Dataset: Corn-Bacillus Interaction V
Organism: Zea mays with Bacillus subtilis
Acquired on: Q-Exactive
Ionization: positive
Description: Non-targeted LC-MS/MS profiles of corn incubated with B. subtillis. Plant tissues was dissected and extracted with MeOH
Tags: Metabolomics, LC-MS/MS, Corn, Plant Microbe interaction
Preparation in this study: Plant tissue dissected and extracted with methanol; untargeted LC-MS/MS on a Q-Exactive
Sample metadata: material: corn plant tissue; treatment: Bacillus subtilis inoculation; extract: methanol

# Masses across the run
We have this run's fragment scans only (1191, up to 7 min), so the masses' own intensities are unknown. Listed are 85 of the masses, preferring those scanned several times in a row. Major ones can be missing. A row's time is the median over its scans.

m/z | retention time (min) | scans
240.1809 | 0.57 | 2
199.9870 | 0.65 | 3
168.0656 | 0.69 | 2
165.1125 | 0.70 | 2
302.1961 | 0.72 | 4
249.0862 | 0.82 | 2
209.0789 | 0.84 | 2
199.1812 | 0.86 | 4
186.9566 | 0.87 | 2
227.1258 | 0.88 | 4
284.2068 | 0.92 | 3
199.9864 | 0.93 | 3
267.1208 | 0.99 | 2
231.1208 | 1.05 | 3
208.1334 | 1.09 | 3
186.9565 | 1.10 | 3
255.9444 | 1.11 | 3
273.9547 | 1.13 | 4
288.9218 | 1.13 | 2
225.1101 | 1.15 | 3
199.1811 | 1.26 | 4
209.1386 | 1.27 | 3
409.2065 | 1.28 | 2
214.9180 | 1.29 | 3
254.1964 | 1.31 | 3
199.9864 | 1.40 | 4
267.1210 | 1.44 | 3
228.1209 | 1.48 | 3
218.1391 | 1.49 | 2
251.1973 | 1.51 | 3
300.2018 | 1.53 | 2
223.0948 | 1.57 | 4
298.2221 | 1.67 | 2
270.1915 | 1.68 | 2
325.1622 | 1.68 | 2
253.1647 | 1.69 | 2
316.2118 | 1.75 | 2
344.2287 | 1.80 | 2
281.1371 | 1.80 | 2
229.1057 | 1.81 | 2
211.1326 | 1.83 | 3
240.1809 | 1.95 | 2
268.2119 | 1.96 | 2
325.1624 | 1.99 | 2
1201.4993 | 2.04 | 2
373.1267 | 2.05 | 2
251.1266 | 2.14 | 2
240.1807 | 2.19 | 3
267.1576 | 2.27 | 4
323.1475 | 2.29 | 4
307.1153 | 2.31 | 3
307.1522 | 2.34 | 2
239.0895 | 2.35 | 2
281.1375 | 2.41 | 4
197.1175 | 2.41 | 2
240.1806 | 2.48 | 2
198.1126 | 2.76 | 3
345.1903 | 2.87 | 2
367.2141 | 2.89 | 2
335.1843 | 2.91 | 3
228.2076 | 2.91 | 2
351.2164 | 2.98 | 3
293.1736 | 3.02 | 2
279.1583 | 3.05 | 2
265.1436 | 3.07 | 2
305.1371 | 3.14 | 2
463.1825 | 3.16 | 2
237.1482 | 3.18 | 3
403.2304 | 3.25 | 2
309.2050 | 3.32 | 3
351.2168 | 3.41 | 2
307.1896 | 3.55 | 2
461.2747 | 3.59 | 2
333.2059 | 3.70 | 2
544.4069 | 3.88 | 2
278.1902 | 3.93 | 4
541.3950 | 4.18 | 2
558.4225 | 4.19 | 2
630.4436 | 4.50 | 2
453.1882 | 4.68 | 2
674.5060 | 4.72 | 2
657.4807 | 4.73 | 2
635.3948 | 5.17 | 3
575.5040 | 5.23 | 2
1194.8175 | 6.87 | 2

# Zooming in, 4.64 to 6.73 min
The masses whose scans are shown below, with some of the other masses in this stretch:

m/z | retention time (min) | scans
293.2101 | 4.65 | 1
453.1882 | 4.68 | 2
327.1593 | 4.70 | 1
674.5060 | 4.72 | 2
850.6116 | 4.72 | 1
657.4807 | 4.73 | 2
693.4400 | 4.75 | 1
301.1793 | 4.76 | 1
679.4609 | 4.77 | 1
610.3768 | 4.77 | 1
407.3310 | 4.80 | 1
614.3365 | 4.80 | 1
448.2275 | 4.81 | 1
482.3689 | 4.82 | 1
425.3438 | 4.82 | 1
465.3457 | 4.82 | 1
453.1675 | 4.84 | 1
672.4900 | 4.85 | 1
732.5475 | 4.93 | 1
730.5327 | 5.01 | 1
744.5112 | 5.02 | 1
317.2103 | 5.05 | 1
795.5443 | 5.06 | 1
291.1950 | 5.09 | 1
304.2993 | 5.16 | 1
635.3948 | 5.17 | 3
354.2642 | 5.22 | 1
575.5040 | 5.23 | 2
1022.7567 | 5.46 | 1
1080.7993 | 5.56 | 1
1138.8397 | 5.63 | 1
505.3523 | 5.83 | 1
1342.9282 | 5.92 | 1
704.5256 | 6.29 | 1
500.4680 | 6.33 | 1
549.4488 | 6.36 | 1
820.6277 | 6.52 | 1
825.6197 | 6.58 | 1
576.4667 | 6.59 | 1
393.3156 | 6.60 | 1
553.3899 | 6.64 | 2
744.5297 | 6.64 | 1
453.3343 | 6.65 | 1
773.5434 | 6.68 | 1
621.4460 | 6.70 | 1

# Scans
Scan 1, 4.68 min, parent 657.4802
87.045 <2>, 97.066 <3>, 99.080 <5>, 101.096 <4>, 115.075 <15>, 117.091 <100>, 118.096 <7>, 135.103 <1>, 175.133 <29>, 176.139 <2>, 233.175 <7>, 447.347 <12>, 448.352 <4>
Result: Likely PPG (11), CC(O)COC(C)COC(C)COC(C)COC(C)COC(C)COC(C)COC(C)COC(C)COC(C)COC(C)CO (C33H68O12, [M+H]+). (p = 0.89). Likely class: Organooxygen compounds.
Candidates for C33H68O12 [M+H]+, with the chance of each:
- PPG (11), CC(O)COC(C)COC(C)COC(C)COC(C)COC(C)COC(C)COC(C)COC(C)COC(C)COC(C)CO (0.89)
- other (0.11)
Fragment ions:
- 99.080: C6H11O+
- 115.075: C6H11O2+
- 117.091: C6H13O2+
- 175.133: C9H19O3+
- 233.175: C12H25O4+

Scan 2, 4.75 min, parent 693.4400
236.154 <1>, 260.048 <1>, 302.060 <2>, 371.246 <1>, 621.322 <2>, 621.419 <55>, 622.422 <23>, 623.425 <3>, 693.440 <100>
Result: Tentative composition C33H66NaO13+. (p = 0.62).
Candidates for C33H66O13 [M+Na]+, with the chance of each:
- CC(O)COC(C)COC(C)COC(C)COC(C)COC(C)COC(C)COC(C)COC(C)COC(C)COCCC(=O)O (0.49)
- other (0.51)

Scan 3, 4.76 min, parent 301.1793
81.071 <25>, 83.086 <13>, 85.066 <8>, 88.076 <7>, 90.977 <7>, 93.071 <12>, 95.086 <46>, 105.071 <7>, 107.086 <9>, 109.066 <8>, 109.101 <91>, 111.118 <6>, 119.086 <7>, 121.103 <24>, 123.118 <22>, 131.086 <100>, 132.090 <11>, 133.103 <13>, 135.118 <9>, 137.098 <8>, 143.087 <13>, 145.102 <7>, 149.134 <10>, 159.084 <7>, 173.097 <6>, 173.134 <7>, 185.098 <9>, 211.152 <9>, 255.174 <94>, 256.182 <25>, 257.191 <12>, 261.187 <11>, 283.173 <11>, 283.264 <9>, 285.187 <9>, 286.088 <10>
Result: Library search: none. Ranked ion formulas (unconfirmed): C19H25O3+ 0.74. If C19H25O3+: fragments: 257.191 C18H25O+, 255.174 C18H23O+, 135.118 C10H15+, 131.086 C10H11+, 119.086 C9H11+, 111.118 C8H15+, 109.101 C8H13+, 109.066 C7H9O+, 107.086 C8H11+, 95.086 C7H11+, 93.071 C7H9+, 85.066 C5H9O+, 83.086 C6H11+, 81.071 C6H9+. Losses from the precursor: CH2O2 to 255.174.

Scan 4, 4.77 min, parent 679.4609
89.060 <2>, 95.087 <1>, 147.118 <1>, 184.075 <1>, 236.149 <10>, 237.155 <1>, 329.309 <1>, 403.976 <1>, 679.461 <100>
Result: Appears at about the same time as scan 1, and the two masses fit one molecule, C33H68O12, as [M+H]+ there and [M+Na]+ here. That would make the ion C33H68NaO12+.

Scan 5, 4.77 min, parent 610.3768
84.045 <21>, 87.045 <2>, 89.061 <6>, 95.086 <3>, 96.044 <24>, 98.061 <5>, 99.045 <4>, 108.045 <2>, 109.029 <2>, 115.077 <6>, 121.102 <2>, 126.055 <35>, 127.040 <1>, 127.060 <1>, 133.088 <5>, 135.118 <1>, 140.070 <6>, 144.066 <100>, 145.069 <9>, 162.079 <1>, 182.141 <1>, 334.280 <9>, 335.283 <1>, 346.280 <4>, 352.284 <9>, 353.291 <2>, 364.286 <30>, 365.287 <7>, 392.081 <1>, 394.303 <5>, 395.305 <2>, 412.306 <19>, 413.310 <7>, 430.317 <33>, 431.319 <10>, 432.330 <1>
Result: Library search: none. Formula: undetermined. By mass alone: 144.066 C6H10NO3+, 126.055 C6H8NO2+, 96.044 C5H6NO+, 89.061 C4H9O2+, 84.045 C4H6NO+.

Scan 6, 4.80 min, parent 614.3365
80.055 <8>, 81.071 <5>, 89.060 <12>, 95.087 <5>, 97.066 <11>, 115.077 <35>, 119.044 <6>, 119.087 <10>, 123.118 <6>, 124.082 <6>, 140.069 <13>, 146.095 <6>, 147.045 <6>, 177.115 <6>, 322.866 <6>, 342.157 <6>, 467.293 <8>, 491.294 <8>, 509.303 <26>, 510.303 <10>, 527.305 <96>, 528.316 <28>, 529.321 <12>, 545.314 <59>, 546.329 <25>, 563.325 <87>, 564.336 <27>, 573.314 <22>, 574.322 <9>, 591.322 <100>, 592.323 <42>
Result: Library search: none. Formula: undetermined. By mass alone: 123.118 C9H15+, 89.060 C4H9O2+.

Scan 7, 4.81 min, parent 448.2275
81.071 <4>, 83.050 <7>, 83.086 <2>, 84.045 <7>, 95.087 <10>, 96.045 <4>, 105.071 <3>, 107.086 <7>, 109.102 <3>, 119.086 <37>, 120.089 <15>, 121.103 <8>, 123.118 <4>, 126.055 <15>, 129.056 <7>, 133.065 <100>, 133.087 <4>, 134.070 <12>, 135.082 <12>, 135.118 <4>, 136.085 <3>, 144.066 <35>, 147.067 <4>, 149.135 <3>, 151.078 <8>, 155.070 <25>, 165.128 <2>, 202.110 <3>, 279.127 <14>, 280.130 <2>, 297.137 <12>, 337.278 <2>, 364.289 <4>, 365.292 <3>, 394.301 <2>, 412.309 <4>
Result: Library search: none. Formula: undetermined. By mass alone: 155.070 C8H11O3+, 144.066 C6H10NO3+, 126.055 C6H8NO2+, 119.086 C9H11+, 84.045 C4H6NO+, 83.050 C5H7O+.

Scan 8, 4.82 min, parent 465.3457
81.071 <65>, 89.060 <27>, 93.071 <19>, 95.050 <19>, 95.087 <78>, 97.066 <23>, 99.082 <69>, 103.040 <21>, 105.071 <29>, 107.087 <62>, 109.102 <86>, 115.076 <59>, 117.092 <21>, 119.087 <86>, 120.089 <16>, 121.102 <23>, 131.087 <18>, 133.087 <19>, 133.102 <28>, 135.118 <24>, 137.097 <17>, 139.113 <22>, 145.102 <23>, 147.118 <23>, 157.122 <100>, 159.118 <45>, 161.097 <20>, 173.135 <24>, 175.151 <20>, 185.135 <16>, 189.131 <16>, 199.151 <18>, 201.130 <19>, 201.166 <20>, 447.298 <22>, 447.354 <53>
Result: Tentative composition C24H49O8+. This ion alone may not settle the call.

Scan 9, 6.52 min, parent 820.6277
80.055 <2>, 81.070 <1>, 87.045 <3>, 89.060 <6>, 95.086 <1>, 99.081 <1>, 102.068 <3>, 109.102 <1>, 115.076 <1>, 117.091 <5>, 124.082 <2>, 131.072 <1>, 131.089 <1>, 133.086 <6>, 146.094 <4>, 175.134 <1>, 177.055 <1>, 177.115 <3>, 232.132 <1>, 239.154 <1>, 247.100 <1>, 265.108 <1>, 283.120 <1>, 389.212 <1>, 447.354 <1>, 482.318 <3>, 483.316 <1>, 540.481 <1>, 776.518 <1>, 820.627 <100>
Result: Probably HexCer 40:2;O3, C46H87NO9, as [M+Na]+. This ion alone may not settle the call. (p = 0.88).
Fragment ions:
- 81.070: C6H9+
- 87.045: C4H7O2+
- 95.086: C7H11+
- 99.081: C6H11O+
- 109.102: C8H13+
- 115.076: C6H11O2+
- 117.091: C6H13O2+
- 146.094: C8H13NNa+
- 177.055: C10H9O3+
- 232.132: C14H18NO2+
- 265.108: C14H17O5+
- 820.627: precursor

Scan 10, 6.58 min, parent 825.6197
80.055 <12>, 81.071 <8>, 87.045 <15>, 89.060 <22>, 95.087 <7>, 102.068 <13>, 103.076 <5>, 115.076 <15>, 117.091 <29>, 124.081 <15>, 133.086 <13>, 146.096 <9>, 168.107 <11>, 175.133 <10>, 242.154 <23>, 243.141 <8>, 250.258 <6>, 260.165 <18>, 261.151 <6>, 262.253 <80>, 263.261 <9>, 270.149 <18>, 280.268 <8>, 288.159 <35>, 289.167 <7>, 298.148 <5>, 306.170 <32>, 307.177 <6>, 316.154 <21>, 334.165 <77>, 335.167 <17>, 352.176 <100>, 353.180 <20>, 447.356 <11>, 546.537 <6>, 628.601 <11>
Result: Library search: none. Formula: undetermined. By mass alone: 146.096 C10H12N+, 133.086 C6H13O3+, 117.091 C6H13O2+, 115.076 C6H11O2+, 89.060 C4H9O2+.

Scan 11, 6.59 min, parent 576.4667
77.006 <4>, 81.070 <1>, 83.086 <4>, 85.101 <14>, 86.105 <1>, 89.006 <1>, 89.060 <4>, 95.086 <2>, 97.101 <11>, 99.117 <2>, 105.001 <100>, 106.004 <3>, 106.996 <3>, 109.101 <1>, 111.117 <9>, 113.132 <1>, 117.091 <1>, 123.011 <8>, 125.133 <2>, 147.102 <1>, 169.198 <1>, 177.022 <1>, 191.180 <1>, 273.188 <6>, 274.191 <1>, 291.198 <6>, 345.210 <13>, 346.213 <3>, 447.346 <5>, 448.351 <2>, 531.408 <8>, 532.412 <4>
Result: Likely formula C32H62O5S ([M+NH4]+, ion C32H66NO5S+). (p = 0.81).
Candidates for C32H62O5S [M+NH4]+, with the chance of each:
- CCCCCCCCCCCCCCOC(=O)CCS(=O)CCC(=O)OCCCCCCCCCCCC (in silico) (0.19)
- other (0.81)
Fragment ions:
- 77.006: C2H5OS+
- 83.086: C6H11+
- 85.101: C6H13+
- 97.101: C7H13+
- 105.001: C3H5O2S+
- 111.117: C8H15+
- 123.011: C3H7O3S+
- 273.188: C15H29O2S+
- 291.198: C15H31O3S+
- 531.408: C30H59O5S+ (C2H7N lost)

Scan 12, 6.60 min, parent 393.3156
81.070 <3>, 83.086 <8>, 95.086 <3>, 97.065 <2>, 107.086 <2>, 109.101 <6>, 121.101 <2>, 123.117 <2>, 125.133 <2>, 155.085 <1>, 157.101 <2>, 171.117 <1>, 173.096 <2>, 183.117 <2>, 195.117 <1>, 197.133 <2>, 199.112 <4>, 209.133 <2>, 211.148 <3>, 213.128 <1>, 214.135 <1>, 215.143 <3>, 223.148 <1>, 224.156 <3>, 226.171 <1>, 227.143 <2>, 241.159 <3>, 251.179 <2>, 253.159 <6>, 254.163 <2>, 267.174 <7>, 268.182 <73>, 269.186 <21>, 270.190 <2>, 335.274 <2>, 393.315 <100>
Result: Tentative composition C28H41O+. This scan alone may not settle the call. (p = 0.76).
Fragment ions:
- 83.086: C6H11+
- 109.101: C8H13+
- 199.112: C14H15O+
- 211.148: C16H19+
- 253.159: C18H21O+
- 267.174: C19H23O+
- 268.182: C19H24O+•
- 393.315: precursor

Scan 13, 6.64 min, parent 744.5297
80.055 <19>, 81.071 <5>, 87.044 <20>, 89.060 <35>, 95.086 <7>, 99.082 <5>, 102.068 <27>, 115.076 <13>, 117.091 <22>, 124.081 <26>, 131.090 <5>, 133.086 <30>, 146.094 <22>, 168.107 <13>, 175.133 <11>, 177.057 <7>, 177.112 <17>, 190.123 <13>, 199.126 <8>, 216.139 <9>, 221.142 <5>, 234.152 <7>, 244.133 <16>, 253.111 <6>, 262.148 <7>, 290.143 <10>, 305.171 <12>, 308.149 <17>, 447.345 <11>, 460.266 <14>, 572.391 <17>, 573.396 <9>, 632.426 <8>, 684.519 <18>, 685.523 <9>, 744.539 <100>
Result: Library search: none. Formula: undetermined. By mass alone: 133.086 C6H13O3+, 117.091 C6H13O2+, 115.076 C6H11O2+, 89.060 C4H9O2+, 87.044 C4H7O2+.

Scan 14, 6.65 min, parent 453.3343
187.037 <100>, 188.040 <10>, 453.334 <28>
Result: Likely formula C28H46O3 ([M+Na]+, ion C28H46NaO3+). This ion alone may not settle the call. (p = 0.71).
Fragment ions:
- 187.037: C9H8NaO3+
- 453.334: precursor

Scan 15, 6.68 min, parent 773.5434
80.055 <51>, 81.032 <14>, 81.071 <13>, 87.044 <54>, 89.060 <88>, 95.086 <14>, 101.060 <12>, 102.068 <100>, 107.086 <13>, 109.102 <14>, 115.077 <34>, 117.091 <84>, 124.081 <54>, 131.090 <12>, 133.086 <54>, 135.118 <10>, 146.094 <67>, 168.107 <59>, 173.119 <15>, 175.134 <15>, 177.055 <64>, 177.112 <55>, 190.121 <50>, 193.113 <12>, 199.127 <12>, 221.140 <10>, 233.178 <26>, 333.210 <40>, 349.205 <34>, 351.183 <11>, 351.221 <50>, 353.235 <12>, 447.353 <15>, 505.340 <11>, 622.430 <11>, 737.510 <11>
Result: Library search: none. Formula: undetermined. By mass alone: 133.086 C6H13O3+, 117.091 C6H13O2+, 107.086 C8H11+, 101.060 C5H9O2+, 89.060 C4H9O2+, 87.044 C4H7O2+.

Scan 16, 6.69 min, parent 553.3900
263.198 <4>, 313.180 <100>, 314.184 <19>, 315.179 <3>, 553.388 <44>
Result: Likely formula C30H58O5S ([M+Na]+, ion C30H58NaO5S+). (p = 0.71).
Candidates for C30H58O5S [M+Na]+, with the chance of each:
- Didodecyl 3,3'-sulphinylbispropionate, CCCCCCCCCCCCOC(=O)CC[S+]([O-])CCC(=O)OCCCCCCCCCCCC (0.37)
- other (0.63)
Fragment ions:
- 263.198: C15H28NaO2+
- 313.180: C15H30NaO3S+
- 553.388: precursor

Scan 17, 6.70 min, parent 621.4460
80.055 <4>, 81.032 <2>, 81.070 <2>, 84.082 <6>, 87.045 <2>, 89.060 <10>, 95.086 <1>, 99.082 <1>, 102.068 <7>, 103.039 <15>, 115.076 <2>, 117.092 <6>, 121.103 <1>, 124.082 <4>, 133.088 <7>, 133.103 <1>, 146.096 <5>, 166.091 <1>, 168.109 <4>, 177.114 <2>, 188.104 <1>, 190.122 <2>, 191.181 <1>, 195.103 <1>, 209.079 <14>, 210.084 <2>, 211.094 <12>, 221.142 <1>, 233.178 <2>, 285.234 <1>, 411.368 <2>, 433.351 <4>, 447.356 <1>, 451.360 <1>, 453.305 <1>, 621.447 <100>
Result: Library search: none. Formula: undetermined. By mass alone: 146.096 C10H12N+, 103.039 C4H7O3+, 95.086 C7H11+, 89.060 C4H9O2+, 87.045 C4H7O2+, 84.082 C5H10N+, 81.070 C6H9+.

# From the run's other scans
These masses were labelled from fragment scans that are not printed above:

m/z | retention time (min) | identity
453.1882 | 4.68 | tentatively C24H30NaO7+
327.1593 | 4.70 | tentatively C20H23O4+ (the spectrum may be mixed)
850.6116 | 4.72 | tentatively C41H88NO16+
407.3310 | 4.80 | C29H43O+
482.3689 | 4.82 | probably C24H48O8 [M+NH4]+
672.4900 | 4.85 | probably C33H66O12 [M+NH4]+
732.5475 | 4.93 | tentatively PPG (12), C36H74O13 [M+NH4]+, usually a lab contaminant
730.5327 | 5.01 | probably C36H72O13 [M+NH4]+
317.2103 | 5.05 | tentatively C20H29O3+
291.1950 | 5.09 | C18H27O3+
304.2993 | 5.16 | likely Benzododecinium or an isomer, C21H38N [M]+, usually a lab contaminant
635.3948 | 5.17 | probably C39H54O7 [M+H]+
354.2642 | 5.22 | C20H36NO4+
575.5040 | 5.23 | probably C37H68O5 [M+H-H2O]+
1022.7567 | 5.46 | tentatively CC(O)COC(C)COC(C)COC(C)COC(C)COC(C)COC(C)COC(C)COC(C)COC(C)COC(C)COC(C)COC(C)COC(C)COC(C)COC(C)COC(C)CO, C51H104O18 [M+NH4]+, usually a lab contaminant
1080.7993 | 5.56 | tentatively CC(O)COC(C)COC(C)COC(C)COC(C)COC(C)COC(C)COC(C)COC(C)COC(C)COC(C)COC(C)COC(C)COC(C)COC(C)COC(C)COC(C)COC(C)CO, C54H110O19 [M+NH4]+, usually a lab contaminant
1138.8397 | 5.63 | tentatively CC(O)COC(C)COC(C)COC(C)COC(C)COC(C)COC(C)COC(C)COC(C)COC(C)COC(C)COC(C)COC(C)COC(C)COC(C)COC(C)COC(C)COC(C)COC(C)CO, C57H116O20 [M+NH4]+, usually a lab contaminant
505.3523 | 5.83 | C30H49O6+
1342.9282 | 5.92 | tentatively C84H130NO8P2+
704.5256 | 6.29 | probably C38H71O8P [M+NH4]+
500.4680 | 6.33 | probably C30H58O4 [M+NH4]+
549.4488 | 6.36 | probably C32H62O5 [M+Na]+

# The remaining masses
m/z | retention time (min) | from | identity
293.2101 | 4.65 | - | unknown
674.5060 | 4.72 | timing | probably [M+NH4]+ of the molecule that gives 657.4807 (likely PPG (11)), usually a lab contaminant
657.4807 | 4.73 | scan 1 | likely PPG (11), C33H68O12 [M+H]+, usually a lab contaminant
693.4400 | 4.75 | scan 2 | tentatively C33H66NaO13+
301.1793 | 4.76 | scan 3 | unknown
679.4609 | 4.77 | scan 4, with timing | probably [M+Na]+ of the molecule that gives 657.4807 (likely PPG (11)), usually a lab contaminant
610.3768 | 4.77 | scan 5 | unknown
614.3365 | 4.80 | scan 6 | unknown
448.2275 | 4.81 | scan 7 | unknown
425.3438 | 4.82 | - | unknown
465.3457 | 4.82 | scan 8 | tentatively C24H49O8+
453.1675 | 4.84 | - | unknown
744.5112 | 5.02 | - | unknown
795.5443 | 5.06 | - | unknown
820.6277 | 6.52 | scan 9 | likely HexCer 40:2;O3, C46H87NO9 [M+Na]+
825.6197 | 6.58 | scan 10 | unknown
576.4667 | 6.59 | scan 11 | probably C32H62O5S [M+NH4]+
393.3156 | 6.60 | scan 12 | tentatively C28H41O+
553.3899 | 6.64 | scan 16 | probably C30H58O5S [M+Na]+
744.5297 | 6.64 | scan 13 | unknown
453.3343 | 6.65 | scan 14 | probably C28H46O3 [M+Na]+
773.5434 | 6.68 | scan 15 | unknown
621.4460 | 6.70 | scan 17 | unknown

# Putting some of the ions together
- At 4.73 min, 3 masses probably come from one molecule, likely PPG (11) (C33H68O12), usually a lab contaminant: 657.4807 [M+H]+, 679.4609 [M+Na]+ and 674.5060 [M+NH4]+.